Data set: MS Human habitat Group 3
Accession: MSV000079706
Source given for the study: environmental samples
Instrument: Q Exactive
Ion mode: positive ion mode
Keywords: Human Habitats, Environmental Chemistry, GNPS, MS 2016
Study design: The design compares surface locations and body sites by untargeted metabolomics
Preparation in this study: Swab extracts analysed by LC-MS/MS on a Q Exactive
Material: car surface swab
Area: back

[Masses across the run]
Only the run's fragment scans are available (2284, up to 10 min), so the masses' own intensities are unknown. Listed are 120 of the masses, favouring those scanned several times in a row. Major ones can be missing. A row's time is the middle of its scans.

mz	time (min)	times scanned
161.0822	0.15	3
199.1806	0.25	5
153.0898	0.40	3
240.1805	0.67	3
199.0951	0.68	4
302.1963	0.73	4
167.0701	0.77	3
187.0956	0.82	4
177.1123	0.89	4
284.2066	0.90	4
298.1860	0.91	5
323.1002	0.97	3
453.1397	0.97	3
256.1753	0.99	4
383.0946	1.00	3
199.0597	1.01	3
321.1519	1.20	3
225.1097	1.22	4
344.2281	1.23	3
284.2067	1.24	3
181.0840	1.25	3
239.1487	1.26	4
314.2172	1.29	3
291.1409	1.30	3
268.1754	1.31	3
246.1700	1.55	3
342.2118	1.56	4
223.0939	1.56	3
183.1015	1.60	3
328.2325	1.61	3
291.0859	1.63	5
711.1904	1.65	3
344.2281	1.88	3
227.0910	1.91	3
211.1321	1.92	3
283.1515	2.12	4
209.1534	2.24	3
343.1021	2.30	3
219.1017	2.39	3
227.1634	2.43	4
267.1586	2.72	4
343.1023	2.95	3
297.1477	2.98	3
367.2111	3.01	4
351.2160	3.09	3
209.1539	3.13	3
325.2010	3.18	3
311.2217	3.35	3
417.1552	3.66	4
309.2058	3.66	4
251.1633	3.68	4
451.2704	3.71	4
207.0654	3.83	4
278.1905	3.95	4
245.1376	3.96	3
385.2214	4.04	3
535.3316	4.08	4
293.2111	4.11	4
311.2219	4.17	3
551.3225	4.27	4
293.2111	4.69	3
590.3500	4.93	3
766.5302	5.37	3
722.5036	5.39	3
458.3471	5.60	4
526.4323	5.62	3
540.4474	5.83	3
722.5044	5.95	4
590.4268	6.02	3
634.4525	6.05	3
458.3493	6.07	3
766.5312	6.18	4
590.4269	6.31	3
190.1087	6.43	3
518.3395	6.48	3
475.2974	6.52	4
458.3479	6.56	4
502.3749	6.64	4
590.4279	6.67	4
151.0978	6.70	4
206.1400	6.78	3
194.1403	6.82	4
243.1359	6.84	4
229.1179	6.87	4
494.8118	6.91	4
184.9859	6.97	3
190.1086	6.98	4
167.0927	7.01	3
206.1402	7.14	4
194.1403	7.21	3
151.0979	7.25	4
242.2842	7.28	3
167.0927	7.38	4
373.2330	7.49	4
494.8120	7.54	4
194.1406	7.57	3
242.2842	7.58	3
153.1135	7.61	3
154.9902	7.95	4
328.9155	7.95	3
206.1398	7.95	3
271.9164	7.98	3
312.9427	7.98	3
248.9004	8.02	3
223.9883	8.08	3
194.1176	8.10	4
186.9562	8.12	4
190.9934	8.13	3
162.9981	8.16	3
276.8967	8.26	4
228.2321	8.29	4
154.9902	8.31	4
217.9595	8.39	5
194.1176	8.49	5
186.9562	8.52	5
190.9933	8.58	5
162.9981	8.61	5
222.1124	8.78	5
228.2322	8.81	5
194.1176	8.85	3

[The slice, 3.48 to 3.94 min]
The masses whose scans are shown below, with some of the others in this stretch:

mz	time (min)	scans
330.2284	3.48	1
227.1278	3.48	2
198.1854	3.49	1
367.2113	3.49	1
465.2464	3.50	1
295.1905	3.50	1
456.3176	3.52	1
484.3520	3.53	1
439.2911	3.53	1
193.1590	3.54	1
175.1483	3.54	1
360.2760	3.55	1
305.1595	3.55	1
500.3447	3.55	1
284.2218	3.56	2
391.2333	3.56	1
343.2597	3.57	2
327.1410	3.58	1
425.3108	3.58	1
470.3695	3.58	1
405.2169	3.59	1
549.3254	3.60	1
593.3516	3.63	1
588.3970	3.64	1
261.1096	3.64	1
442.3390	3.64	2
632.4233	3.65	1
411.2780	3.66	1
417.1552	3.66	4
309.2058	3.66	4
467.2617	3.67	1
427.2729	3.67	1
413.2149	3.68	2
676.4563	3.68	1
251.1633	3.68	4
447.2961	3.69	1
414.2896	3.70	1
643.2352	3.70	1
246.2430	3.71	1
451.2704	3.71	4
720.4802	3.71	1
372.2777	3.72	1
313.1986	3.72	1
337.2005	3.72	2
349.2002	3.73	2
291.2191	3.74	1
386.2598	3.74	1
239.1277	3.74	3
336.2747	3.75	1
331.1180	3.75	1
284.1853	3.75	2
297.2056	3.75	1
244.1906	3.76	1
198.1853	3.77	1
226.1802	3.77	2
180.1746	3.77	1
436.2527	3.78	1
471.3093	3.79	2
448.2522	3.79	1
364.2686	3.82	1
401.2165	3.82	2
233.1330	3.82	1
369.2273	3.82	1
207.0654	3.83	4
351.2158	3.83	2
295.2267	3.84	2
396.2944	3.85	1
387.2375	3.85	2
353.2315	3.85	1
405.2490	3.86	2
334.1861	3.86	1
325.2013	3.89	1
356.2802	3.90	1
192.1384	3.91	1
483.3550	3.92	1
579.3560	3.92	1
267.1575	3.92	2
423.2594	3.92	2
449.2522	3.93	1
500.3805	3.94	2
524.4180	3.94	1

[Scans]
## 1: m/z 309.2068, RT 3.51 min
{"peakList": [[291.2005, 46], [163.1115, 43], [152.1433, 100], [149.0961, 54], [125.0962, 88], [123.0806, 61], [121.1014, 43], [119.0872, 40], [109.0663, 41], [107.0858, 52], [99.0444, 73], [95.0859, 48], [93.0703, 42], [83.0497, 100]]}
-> Best ion formula, uncertain: C18H29O4+. This scan alone may not settle the call. Estimated probability 0.86.
Peak formulas, by exact mass: 163.1115 C11H15O+ | 149.0961 C10H13O+ | 121.1014 C9H13+ | 107.0858 C8H11+ | 99.0444 C5H7O2+ | 95.0859 C7H11+ | 93.0703 C7H9+ | 83.0497 C5H7O+

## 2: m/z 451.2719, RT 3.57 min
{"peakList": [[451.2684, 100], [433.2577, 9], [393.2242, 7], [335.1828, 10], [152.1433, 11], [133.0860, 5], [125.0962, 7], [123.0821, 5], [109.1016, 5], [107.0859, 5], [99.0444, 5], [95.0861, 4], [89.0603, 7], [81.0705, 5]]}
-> By mass alone: 152.1433 C10H18N+, 109.1016 C8H13+, 107.0859 C8H11+, 99.0444 C5H7O2+, 95.0861 C7H11+, 89.0603 C4H9O2+, 81.0705 C6H9+.

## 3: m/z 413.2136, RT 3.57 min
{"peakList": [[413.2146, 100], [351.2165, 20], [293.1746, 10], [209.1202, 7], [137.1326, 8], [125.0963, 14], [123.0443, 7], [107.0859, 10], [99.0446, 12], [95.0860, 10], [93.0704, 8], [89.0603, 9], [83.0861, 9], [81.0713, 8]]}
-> Ion C19H34NaO8+, likely [M+Na]+ of C19H34O8; structure open. This ion alone may not settle the call. Estimated probability 0.72.
Peak formulas, by exact mass: 413.2146 precursor | 351.2165 C18H32NaO5+ (CH2O3 lost) | 293.1746 C17H25O4+ | 137.1326 C10H17+ | 123.0443 C7H7O2+ | 107.0859 C8H11+ | 99.0446 C5H7O2+ | 95.0860 C7H11+ | 93.0704 C7H9+ | 89.0603 C4H9O2+ | 83.0861 C6H11+

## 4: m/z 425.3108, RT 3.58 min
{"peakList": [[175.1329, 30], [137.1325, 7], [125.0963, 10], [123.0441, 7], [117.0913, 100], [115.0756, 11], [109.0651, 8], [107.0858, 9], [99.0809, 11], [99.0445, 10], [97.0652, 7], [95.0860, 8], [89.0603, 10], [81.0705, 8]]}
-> Likely PPG (7), CC(O)COC(C)COC(C)COC(C)COC(C)COC(C)COC(C)CO or a close isomer (C21H44O8, [M+H]+). Estimated probability 0.77.
Candidates for C21H44O8 [M+H]+, with the chance of each: PPG (7), CC(O)COC(C)COC(C)COC(C)COC(C)COC(C)COC(C)CO 0.34 | OCCCOCCCOCCCOCCCOCCCOCCCOCCCO 0.05 | CC(O)COCC(C)OCC(C)OCC(C)OCC(C)OCC(C)OCC(C)O 0.04 | none of these 0.57
Peak formulas, by exact mass: 175.1329 C9H19O3+ | 137.1325 C10H17+ | 123.0441 C7H7O2+ | 117.0913 C6H13O2+ | 115.0756 C6H11O2+ | 109.0651 C7H9O+ | 107.0858 C8H11+ | 99.0809 C6H11O+ | 99.0445 C5H7O2+ | 97.0652 C6H9O+ | 95.0860 C7H11+ | 89.0603 C4H9O2+ | 81.0705 C6H9+

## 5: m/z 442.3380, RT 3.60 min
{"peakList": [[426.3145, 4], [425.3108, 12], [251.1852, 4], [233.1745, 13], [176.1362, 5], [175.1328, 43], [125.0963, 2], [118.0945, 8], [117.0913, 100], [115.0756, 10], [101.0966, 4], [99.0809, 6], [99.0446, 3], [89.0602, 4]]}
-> Appears at about the same time as scan 4, and together they fit one molecule, C21H44O8, as [M+H]+ there and [M+NH4]+ here. Likely PPG (7), CC(O)COC(C)COC(C)COC(C)COC(C)COC(C)COC(C)CO or a close isomer (C21H44O8, [M+NH4]+). Estimated probability 0.81. Class: Organooxygen compounds.
Candidates for C21H44O8 [M+NH4]+, with the chance of each: PPG (7), CC(O)COC(C)COC(C)COC(C)COC(C)COC(C)COC(C)CO 0.44 | OCCCOCCCOCCCOCCCOCCCOCCCOCCCO 0.10 | CC(O)COCC(C)OCC(C)OCC(C)OCC(C)OCC(C)OCC(C)O 0.07 | none of these 0.39
Peak formulas, by exact mass: 425.3108 C21H45O8+ (NH3 lost) | 251.1852 C12H27O5+ | 233.1745 C12H25O4+ | 175.1328 C9H19O3+ | 117.0913 C6H13O2+ | 115.0756 C6H11O2+ | 99.0809 C6H11O+

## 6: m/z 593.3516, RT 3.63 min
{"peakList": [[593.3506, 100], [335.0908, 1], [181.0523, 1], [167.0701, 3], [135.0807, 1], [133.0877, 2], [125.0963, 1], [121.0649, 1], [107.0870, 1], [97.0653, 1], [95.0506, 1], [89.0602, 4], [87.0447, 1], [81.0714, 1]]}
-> The ion is C27H54NaO12+. This ion alone may not settle the call.

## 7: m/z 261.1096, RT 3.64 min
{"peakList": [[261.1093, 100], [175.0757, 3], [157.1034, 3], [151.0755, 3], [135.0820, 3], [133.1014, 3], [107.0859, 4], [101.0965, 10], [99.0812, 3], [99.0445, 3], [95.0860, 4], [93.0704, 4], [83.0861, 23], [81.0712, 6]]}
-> Best ion formula, uncertain: C13H18NaO4+. Estimated probability 0.65.
Peak formulas, by exact mass: 261.1093 precursor | 175.0757 C11H11O2+ | 151.0755 C9H11O2+ | 107.0859 C8H11+ | 101.0965 C6H13O+ | 99.0812 C6H11O+ | 99.0445 C5H7O2+ | 95.0860 C7H11+ | 93.0704 C7H9+ | 83.0861 C6H11+

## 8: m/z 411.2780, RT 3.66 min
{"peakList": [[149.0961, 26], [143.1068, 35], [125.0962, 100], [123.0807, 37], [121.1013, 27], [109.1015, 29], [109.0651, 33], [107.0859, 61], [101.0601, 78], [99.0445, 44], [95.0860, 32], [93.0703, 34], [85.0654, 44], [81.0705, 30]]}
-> By mass alone: 121.1013 C9H13+, 109.1015 C8H13+, 109.0651 C7H9O+, 107.0859 C8H11+, 101.0601 C5H9O2+, 99.0445 C5H7O2+, 95.0860 C7H11+, 93.0703 C7H9+, 85.0654 C5H9O+, 81.0705 C6H9+.

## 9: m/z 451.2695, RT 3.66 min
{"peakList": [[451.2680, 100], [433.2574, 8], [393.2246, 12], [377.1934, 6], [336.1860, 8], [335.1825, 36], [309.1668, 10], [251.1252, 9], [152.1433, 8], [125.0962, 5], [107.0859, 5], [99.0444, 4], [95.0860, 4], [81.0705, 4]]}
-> By mass alone: 152.1433 C10H18N+, 107.0859 C8H11+, 99.0444 C5H7O2+, 95.0860 C7H11+, 81.0705 C6H9+.

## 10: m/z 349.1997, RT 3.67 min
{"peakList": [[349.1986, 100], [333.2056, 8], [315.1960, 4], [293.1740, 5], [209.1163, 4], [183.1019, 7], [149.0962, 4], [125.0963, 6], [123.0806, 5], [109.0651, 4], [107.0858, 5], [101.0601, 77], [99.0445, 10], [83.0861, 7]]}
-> Candidate ion formulas, none certain: C20H29O5+ 0.53. Assuming C20H29O5+: peaks explained: 293.1740 C17H25O4+, 183.1019 C10H15O3+, 149.0962 C10H13O+, 109.0651 C7H9O+, 107.0858 C8H11+, 101.0601 C5H9O2+, 99.0445 C5H7O2+, 83.0861 C6H11+.

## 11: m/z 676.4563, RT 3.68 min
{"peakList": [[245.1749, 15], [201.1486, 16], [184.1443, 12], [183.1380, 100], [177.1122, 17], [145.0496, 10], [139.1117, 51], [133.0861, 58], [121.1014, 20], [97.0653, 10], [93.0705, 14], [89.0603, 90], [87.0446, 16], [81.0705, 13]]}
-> By mass alone: 121.1014 C9H13+, 97.0653 C6H9O+, 93.0705 C7H9+, 89.0603 C4H9O2+, 87.0446 C4H7O2+, 81.0705 C6H9+.

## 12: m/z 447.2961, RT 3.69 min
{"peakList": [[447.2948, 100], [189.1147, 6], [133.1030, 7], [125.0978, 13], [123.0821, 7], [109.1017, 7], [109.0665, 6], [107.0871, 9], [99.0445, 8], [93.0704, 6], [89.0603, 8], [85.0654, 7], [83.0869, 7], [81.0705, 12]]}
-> By mass alone: 109.1017 C8H13+, 99.0445 C5H7O2+, 93.0704 C7H9+, 89.0603 C4H9O2+, 85.0654 C5H9O+, 81.0705 C6H9+.

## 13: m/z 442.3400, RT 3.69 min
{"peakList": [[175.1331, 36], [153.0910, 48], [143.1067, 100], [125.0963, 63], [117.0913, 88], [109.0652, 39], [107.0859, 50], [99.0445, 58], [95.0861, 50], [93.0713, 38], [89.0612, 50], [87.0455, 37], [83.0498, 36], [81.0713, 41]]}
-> Appears at about the same time as scan 4, and the two masses fit one molecule, C21H44O8, as [M+H]+ there and [M+NH4]+ here. The ion is then C21H48NO8+.
Candidates for C21H44O8 [M+NH4]+, with the chance of each: PPG (7), CC(O)COC(C)COC(C)COC(C)COC(C)COC(C)COC(C)CO 0.20 | none of these 0.80
Peak formulas, by exact mass: 175.1331 C9H19O3+ | 153.0910 C9H13O2+ | 143.1067 C8H15O2+ | 117.0913 C6H13O2+ | 109.0652 C7H9O+ | 107.0859 C8H11+ | 99.0445 C5H7O2+ | 95.0861 C7H11+ | 83.0498 C5H7O+

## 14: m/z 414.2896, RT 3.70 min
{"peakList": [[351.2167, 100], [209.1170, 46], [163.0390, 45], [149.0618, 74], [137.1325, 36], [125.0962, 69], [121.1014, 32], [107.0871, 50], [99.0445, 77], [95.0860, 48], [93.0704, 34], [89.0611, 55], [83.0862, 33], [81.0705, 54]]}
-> By mass alone: 137.1325 C10H17+, 121.1014 C9H13+, 99.0445 C5H7O2+, 95.0860 C7H11+, 93.0704 C7H9+, 83.0862 C6H11+, 81.0705 C6H9+.

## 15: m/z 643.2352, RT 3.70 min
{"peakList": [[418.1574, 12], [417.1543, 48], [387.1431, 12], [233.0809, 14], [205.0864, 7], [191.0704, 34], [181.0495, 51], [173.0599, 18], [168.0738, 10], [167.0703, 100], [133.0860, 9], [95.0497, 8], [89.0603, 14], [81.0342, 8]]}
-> Ion C33H39O13+, likely [M+H]+ of C33H38O13; structure open. Estimated probability 0.88. Class: Furanoid lignans.
Peak formulas, by exact mass: 417.1543 C22H25O8+ | 387.1431 C21H23O7+ | 233.0809 C13H13O4+ | 205.0864 C12H13O3+ | 191.0704 C11H11O3+ | 181.0495 C9H9O4+ | 173.0599 C11H9O2+ | 167.0703 C9H11O3+ | 95.0497 C6H7O+ | 89.0603 C4H9O2+ | 81.0342 C5H5O+

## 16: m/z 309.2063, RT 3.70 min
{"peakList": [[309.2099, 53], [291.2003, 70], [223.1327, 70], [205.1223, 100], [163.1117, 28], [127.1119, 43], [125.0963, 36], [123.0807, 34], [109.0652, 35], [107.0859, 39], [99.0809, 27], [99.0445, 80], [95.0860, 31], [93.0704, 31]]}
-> By mass alone: 127.1119 C8H15O+, 109.0652 C7H9O+, 107.0859 C8H11+, 99.0809 C6H11O+, 99.0445 C5H7O2+, 95.0860 C7H11+, 93.0704 C7H9+.

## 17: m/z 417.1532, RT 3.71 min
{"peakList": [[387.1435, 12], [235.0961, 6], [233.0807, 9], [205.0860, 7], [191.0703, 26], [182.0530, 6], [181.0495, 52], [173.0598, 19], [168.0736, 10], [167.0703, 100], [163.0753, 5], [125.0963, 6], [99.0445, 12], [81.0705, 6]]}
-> Ion C22H25O8+, likely [M+H]+ of C22H24O8; structure open. Estimated probability 0.80.
Candidates, with the chance of each: COc1cc(C2OCC3C(c4cc(OC)c5c(c4)OCO5)OCC23)cc(OC)c1O as [M+H]+ 0.07 | COc1cc(C2OCC3C(c4cc(OC)c(O)c(OC)c4)OCC23)cc(C=O)c1O as [M+H]+ 0.04 | Ciwujiatone, COc1cc(C(=O)C2COC(c3cc(OC)c(O)c(OC)c3)C2CO)cc(OC)c1O as [M+H-H2O]+ 0.04 | 1-Acetoxypinoresinol, COc1cc(C2OCC3(OC(C)=O)C(c4ccc(O)c(OC)c4)OCC23)ccc1O as [M+H]+ 0.04 | none of these 0.81
Peak formulas, by exact mass: 387.1435 C21H23O7+ (CH2O lost) | 235.0961 C13H15O4+ | 233.0807 C13H13O4+ | 205.0860 C12H13O3+ | 191.0703 C11H11O3+ | 181.0495 C9H9O4+ | 173.0598 C11H9O2+ | 167.0703 C9H11O3+ | 163.0753 C10H11O2+ | 99.0445 C5H7O2+ | 81.0705 C6H9+

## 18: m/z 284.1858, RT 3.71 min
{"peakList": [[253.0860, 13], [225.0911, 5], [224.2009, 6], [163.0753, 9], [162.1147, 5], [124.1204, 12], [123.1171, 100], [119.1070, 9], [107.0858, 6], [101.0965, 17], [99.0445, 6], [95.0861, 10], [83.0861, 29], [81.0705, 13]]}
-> Ion C15H26NO4+, likely [M+NH4]+ of C15H22O4; structure open. Estimated probability 0.77.
Peak formulas, by exact mass: 123.1171 C9H15+ | 119.1070 C6H15O2+ | 107.0858 C8H11+ | 101.0965 C6H13O+ | 99.0445 C5H7O2+ | 95.0861 C7H11+ | 83.0861 C6H11+ | 81.0705 C6H9+

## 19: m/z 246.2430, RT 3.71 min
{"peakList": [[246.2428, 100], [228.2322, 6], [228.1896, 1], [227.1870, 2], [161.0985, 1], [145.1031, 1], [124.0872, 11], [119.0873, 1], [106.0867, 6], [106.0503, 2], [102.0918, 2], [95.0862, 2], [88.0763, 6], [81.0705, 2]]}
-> The ion is C14H32NO2+. Estimated probability 0.97.
Peak formulas, by exact mass: 246.2428 precursor | 228.2322 C14H30NO+ (H2O lost) | 95.0862 C7H11+ | 81.0705 C6H9+

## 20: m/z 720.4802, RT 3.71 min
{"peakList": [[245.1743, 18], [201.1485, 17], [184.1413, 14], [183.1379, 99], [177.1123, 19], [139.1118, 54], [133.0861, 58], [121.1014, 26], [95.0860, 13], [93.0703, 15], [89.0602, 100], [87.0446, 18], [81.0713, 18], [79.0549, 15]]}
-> Candidate ion formulas, none certain: C37H71NO10P+ 0.53. Assuming C37H71NO10P+: fragment formulas: 245.1743 C13H25O4+, 201.1485 C11H21O3+, 183.1379 C11H19O2+, 139.1118 C9H15O+, 121.1014 C9H13+, 95.0860 C7H11+, 93.0703 C7H9+, 87.0446 C4H7O2+, 79.0549 C6H7+.

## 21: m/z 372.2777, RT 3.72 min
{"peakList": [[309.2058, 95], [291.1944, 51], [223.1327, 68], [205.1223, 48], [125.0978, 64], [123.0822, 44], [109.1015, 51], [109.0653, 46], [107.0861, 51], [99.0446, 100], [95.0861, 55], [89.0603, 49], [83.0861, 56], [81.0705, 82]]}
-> By mass alone: 109.1015 C8H13+, 109.0653 C7H9O+, 107.0861 C8H11+, 99.0446 C5H7O2+, 95.0861 C7H11+, 89.0603 C4H9O2+, 83.0861 C6H11+, 81.0705 C6H9+.

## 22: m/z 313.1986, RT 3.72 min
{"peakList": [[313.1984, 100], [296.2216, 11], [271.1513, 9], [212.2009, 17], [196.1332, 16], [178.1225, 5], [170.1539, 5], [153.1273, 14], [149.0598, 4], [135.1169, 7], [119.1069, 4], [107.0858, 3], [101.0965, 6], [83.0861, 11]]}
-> Best ion formula, uncertain: C15H30NaO5+. This ion alone may not settle the call. Estimated probability 0.67.
Peak formulas, by exact mass: 313.1984 precursor | 271.1513 C12H24NaO5+ (C3H6 lost) | 153.1273 C10H17O+ | 135.1169 C10H15+ | 119.1069 C6H15O2+ | 107.0858 C8H11+ | 101.0965 C6H13O+ | 83.0861 C6H11+

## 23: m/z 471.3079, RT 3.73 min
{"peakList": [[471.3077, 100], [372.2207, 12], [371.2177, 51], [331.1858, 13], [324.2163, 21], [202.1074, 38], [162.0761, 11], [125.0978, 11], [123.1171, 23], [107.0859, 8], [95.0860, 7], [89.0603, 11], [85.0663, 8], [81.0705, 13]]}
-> Best ion formula, uncertain: C24H43N2O7+. This scan alone may not settle the call. Estimated probability 0.74.
Peak formulas, by exact mass: 471.3077 precursor | 371.2177 C18H31N2O6+ | 331.1858 C15H27N2O6+ | 324.2163 C18H30NO4+ | 202.1074 C9H16NO4+ | 162.0761 C6H12NO4+ | 123.1171 C9H15+ | 107.0859 C8H11+ | 95.0860 C7H11+ | 81.0705 C6H9+

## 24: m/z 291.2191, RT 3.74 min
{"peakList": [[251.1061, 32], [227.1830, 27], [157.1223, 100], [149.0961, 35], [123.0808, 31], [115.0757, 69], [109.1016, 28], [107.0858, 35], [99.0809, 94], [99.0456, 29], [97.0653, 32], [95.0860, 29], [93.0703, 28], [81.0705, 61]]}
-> By mass alone: 99.0809 C6H11O+, 81.0705 C6H9+.

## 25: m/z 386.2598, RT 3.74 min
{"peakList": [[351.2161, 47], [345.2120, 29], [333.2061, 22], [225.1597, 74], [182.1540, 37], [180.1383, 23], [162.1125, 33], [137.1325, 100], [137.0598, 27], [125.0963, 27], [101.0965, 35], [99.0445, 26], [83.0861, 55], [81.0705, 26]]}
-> By mass alone: 137.1325 C10H17+, 101.0965 C6H13O+, 99.0445 C5H7O2+, 83.0861 C6H11+, 81.0705 C6H9+.

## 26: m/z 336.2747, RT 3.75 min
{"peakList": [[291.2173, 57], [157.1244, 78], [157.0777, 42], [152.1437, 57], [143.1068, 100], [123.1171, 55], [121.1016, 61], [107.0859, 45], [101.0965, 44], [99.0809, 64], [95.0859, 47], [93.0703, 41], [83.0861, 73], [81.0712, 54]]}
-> Best ion formula, uncertain: C17H38NO5+. This spectrum alone may not be enough to confirm it. Estimated probability 0.56.
Peak formulas, by exact mass: 291.2173 C15H31O5+ (C2H7N lost) | 152.1437 C10H18N+ | 143.1068 C8H15O2+ | 123.1171 C9H15+ | 121.1016 C9H13+ | 107.0859 C8H11+ | 101.0965 C6H13O+ | 99.0809 C6H11O+ | 95.0859 C7H11+ | 93.0703 C7H9+ | 83.0861 C6H11+

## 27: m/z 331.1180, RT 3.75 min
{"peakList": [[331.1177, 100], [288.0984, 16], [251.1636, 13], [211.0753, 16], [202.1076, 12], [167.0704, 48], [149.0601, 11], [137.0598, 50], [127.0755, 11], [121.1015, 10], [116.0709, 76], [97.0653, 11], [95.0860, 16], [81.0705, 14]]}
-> Best ion formula, uncertain: C18H19O6+. This scan alone may not settle the call. Estimated probability 0.89.
Peak formulas, by exact mass: 331.1177 precursor | 288.0984 C16H16O5+• | 211.0753 C14H11O2+ | 167.0704 C9H11O3+ | 149.0601 C9H9O2+ | 137.0598 C8H9O2+ | 127.0755 C7H11O2+ | 121.1015 C9H13+ | 97.0653 C6H9O+ | 95.0860 C7H11+ | 81.0705 C6H9+

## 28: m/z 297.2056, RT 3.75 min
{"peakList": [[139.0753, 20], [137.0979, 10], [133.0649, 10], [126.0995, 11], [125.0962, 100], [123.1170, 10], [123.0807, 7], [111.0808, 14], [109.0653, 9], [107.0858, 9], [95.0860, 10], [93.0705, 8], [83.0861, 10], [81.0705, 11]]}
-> Best ion formula, uncertain: C17H29O4+. Estimated probability 0.81.
Peak formulas, by exact mass: 139.0753 C8H11O2+ | 133.0649 C9H9O+ | 123.1170 C9H15+ | 111.0808 C7H11O+ | 109.0653 C7H9O+ | 107.0858 C8H11+ | 95.0860 C7H11+ | 93.0705 C7H9+ | 83.0861 C6H11+ | 81.0705 C6H9+

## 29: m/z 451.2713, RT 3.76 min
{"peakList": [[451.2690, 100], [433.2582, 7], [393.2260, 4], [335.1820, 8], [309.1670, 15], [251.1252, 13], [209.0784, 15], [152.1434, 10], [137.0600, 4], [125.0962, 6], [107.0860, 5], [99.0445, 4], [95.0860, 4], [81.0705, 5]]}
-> By mass alone: 152.1434 C10H18N+, 107.0860 C8H11+, 99.0445 C5H7O2+, 95.0860 C7H11+, 81.0705 C6H9+.

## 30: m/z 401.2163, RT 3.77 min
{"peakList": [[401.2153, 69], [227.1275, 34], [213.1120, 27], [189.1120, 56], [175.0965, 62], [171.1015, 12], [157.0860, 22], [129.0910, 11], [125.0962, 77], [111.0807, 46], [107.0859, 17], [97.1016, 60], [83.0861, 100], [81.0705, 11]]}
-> Candidate ion formulas, none certain: C20H33O8+ 0.89. If right, neutral C20H32O8, [M+H]+. Assuming C20H33O8+: peaks explained: 227.1275 C12H19O4+, 213.1120 C11H17O4+, 189.1120 C9H17O4+, 175.0965 C8H15O4+, 171.1015 C9H15O3+, 157.0860 C8H13O3+, 129.0910 C7H13O2+, 111.0807 C7H11O+, 107.0859 C8H11+, 97.1016 C7H13+, 83.0861 C6H11+, 81.0705 C6H9+.

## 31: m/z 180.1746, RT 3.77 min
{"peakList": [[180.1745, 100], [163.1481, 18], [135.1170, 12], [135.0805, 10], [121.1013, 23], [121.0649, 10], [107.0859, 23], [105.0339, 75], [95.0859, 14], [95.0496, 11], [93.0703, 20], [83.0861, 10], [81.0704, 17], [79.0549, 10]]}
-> The ion is C12H22N+. Possibly formed in the source. Estimated probability 1.00.
Peak formulas, by exact mass: 180.1745 precursor | 163.1481 C12H19+ (NH3 lost) | 135.1170 C10H15+ (C2H7N lost) | 121.1013 C9H13+ (C3H9N lost) | 107.0859 C8H11+ (C4H11N lost) | 95.0859 C7H11+ (C5H11N lost) | 93.0703 C7H9+ (C5H13N lost) | 83.0861 C6H11+ (C6H11N lost) | 81.0704 C6H9+ (C6H13N lost) | 79.0549 C6H7+

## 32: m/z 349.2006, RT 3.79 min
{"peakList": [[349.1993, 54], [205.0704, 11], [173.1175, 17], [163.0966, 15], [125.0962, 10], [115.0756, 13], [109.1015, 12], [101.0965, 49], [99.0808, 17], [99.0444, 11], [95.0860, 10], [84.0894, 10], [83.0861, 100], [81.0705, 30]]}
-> Candidate ion formulas, none certain: C20H29O5+ 0.74. Assuming C20H29O5+: peaks explained: 173.1175 C9H17O3+, 163.0966 C7H15O4+, 115.0756 C6H11O2+, 109.1015 C8H13+, 101.0965 C6H13O+, 99.0808 C6H11O+, 99.0444 C5H7O2+, 95.0860 C7H11+, 83.0861 C6H11+, 81.0705 C6H9+.

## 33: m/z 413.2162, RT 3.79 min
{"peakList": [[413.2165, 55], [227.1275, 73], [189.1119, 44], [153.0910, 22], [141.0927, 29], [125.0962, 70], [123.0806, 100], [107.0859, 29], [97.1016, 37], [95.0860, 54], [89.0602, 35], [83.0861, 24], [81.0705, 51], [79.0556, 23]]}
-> Best ion formula, uncertain: C21H33O8+. This ion alone may not settle the call. Estimated probability 0.60.
Peak formulas, by exact mass: 413.2165 precursor | 227.1275 C12H19O4+ | 189.1119 C9H17O4+ | 153.0910 C9H13O2+ | 107.0859 C8H11+ | 97.1016 C7H13+ | 95.0860 C7H11+ | 89.0602 C4H9O2+ | 83.0861 C6H11+ | 81.0705 C6H9+

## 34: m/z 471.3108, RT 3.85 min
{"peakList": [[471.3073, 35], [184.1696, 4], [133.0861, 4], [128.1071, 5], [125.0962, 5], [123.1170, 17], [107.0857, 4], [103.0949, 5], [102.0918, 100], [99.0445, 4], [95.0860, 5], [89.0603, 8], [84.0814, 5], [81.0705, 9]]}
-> By mass alone: 123.1170 C9H15+, 102.0918 C5H12NO+, 89.0603 C4H9O2+, 81.0705 C6H9+.

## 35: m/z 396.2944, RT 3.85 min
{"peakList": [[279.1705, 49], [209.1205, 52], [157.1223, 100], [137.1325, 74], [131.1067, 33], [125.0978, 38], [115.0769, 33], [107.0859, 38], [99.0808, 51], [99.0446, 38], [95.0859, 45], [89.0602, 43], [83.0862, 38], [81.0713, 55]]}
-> Best ion formula, uncertain: C19H42NO7+. This scan alone may not settle the call. Estimated probability 0.58.
Peak formulas, by exact mass: 157.1223 C9H17O2+ | 137.1325 C10H17+ | 131.1067 C7H15O2+ | 107.0859 C8H11+ | 99.0808 C6H11O+ | 99.0446 C5H7O2+ | 95.0859 C7H11+ | 89.0602 C4H9O2+ | 83.0862 C6H11+

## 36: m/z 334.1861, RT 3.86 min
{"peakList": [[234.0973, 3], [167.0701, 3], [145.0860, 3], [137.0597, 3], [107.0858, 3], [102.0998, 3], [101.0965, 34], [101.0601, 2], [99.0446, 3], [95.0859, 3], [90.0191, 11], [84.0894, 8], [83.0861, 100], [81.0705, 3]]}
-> Best ion formula, uncertain: C15H28NO7+. Estimated probability 0.81.
Peak formulas, by exact mass: 101.0965 C6H13O+ | 90.0191 C2H4NO3+ | 83.0861 C6H11+

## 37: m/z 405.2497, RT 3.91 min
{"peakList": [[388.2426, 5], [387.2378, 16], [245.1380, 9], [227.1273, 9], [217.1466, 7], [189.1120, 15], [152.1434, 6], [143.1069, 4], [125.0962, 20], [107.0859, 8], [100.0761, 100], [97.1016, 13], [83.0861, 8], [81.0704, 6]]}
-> Best ion formula, uncertain: C20H37O8+. This scan alone may not settle the call. Some main peaks are unassigned, so the spectrum may be mixed.

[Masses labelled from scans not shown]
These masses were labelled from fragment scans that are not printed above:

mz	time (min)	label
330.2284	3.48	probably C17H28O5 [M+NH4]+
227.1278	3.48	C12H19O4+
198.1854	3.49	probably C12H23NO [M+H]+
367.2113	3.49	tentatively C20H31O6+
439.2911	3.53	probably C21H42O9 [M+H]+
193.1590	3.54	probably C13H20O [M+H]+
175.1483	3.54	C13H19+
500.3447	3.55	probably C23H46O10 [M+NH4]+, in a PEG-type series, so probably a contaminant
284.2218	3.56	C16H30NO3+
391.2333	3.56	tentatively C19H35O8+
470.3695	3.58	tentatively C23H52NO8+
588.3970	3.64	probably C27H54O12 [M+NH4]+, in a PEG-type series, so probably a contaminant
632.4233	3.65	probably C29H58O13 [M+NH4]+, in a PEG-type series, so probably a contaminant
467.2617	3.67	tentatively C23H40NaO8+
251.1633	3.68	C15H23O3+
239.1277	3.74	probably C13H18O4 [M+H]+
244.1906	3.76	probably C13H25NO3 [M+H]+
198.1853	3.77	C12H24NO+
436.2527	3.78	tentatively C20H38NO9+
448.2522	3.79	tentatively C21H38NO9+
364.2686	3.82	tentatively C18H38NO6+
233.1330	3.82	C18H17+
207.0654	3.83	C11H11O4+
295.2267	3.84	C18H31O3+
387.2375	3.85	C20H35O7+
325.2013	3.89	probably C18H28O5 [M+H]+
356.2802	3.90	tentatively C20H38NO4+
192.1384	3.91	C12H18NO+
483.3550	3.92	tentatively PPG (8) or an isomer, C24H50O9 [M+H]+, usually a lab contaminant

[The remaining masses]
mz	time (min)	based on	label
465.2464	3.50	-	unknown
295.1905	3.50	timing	probably [M+H-H2O]+ of the molecule that gives 330.2284 (C17H28O5)
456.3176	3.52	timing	probably [M+NH4]+ of the molecule that gives 439.2911 (C21H42O9)
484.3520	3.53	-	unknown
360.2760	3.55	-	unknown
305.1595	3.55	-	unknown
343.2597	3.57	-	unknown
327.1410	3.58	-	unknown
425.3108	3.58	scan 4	likely PPG (7) or an isomer, C21H44O8 [M+H]+, usually a lab contaminant
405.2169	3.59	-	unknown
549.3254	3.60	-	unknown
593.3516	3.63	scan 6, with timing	probably [M+Na]+ of the molecule that gives 588.3970 (C27H54O12), in a PEG-type series, so probably a contaminant
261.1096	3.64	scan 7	tentatively C13H18NaO4+
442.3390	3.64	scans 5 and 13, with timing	probably [M+NH4]+ of the molecule that gives 425.3108 (likely PPG (7) or an isomer), usually a lab contaminant
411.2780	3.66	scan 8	unknown
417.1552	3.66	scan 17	probably C22H24O8 [M+H]+
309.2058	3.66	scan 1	tentatively C18H29O4+
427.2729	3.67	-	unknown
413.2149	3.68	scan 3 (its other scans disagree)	probably C19H34O8 [M+Na]+
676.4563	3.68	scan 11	unknown
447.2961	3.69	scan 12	unknown
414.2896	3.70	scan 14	unknown
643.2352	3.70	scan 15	probably C33H38O13 [M+H]+
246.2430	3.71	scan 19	C14H32NO2+
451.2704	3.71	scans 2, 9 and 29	unknown
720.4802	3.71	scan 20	unknown
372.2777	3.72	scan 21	unknown
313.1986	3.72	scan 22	tentatively C15H30NaO5+
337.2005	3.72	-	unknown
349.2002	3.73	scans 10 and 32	unknown
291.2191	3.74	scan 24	unknown
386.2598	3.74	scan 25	unknown
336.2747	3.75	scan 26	tentatively C17H38NO5+
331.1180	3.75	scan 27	tentatively C18H19O6+
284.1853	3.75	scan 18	probably C15H22O4 [M+NH4]+
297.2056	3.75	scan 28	tentatively C17H29O4+
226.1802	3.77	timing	probably [M+H-H2O]+ of the molecule that gives 244.1906 (C13H25NO3)
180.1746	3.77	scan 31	C12H22N+
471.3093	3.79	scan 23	tentatively C24H43N2O7+
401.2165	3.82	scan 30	unknown
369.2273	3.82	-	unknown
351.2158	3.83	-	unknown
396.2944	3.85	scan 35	tentatively C19H42NO7+
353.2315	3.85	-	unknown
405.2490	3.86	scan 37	tentatively C20H37O8+ (the spectrum may be mixed)
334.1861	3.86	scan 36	tentatively C15H28NO7+
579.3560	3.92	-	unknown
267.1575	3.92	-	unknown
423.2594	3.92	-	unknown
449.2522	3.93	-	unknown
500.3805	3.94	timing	probably [M+NH4]+ of the molecule that gives 483.3550 (tentatively PPG (8) or an isomer), usually a lab contaminant
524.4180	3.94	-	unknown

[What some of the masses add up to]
- At 3.48 min, 2 masses probably come from one molecule, C17H28O5: 330.2284 [M+NH4]+ and 295.1905 [M+H-H2O]+.
- At 3.53 min, 2 masses probably come from one molecule, C21H42O9: 439.2911 [M+H]+ and 456.3176 [M+NH4]+.
- At 3.58 min, 2 masses probably come from one molecule, likely PPG (7) or an isomer (C21H44O8), usually a lab contaminant: 425.3108 [M+H]+ and 442.3390 [M+NH4]+.
- At 3.64 min, 2 masses probably come from one molecule, C27H54O12, in a PEG-type series, so probably a contaminant: 588.3970 [M+NH4]+ and 593.3516 [M+Na]+.
- At 3.76 min, 2 masses probably come from one molecule, C13H25NO3: 244.1906 [M+H]+ and 226.1802 [M+H-H2O]+.
- At 3.92 min, 2 masses probably come from one molecule, tentatively PPG (8) or an isomer (C24H50O9), usually a lab contaminant: 483.3550 [M+H]+ and 500.3805 [M+NH4]+.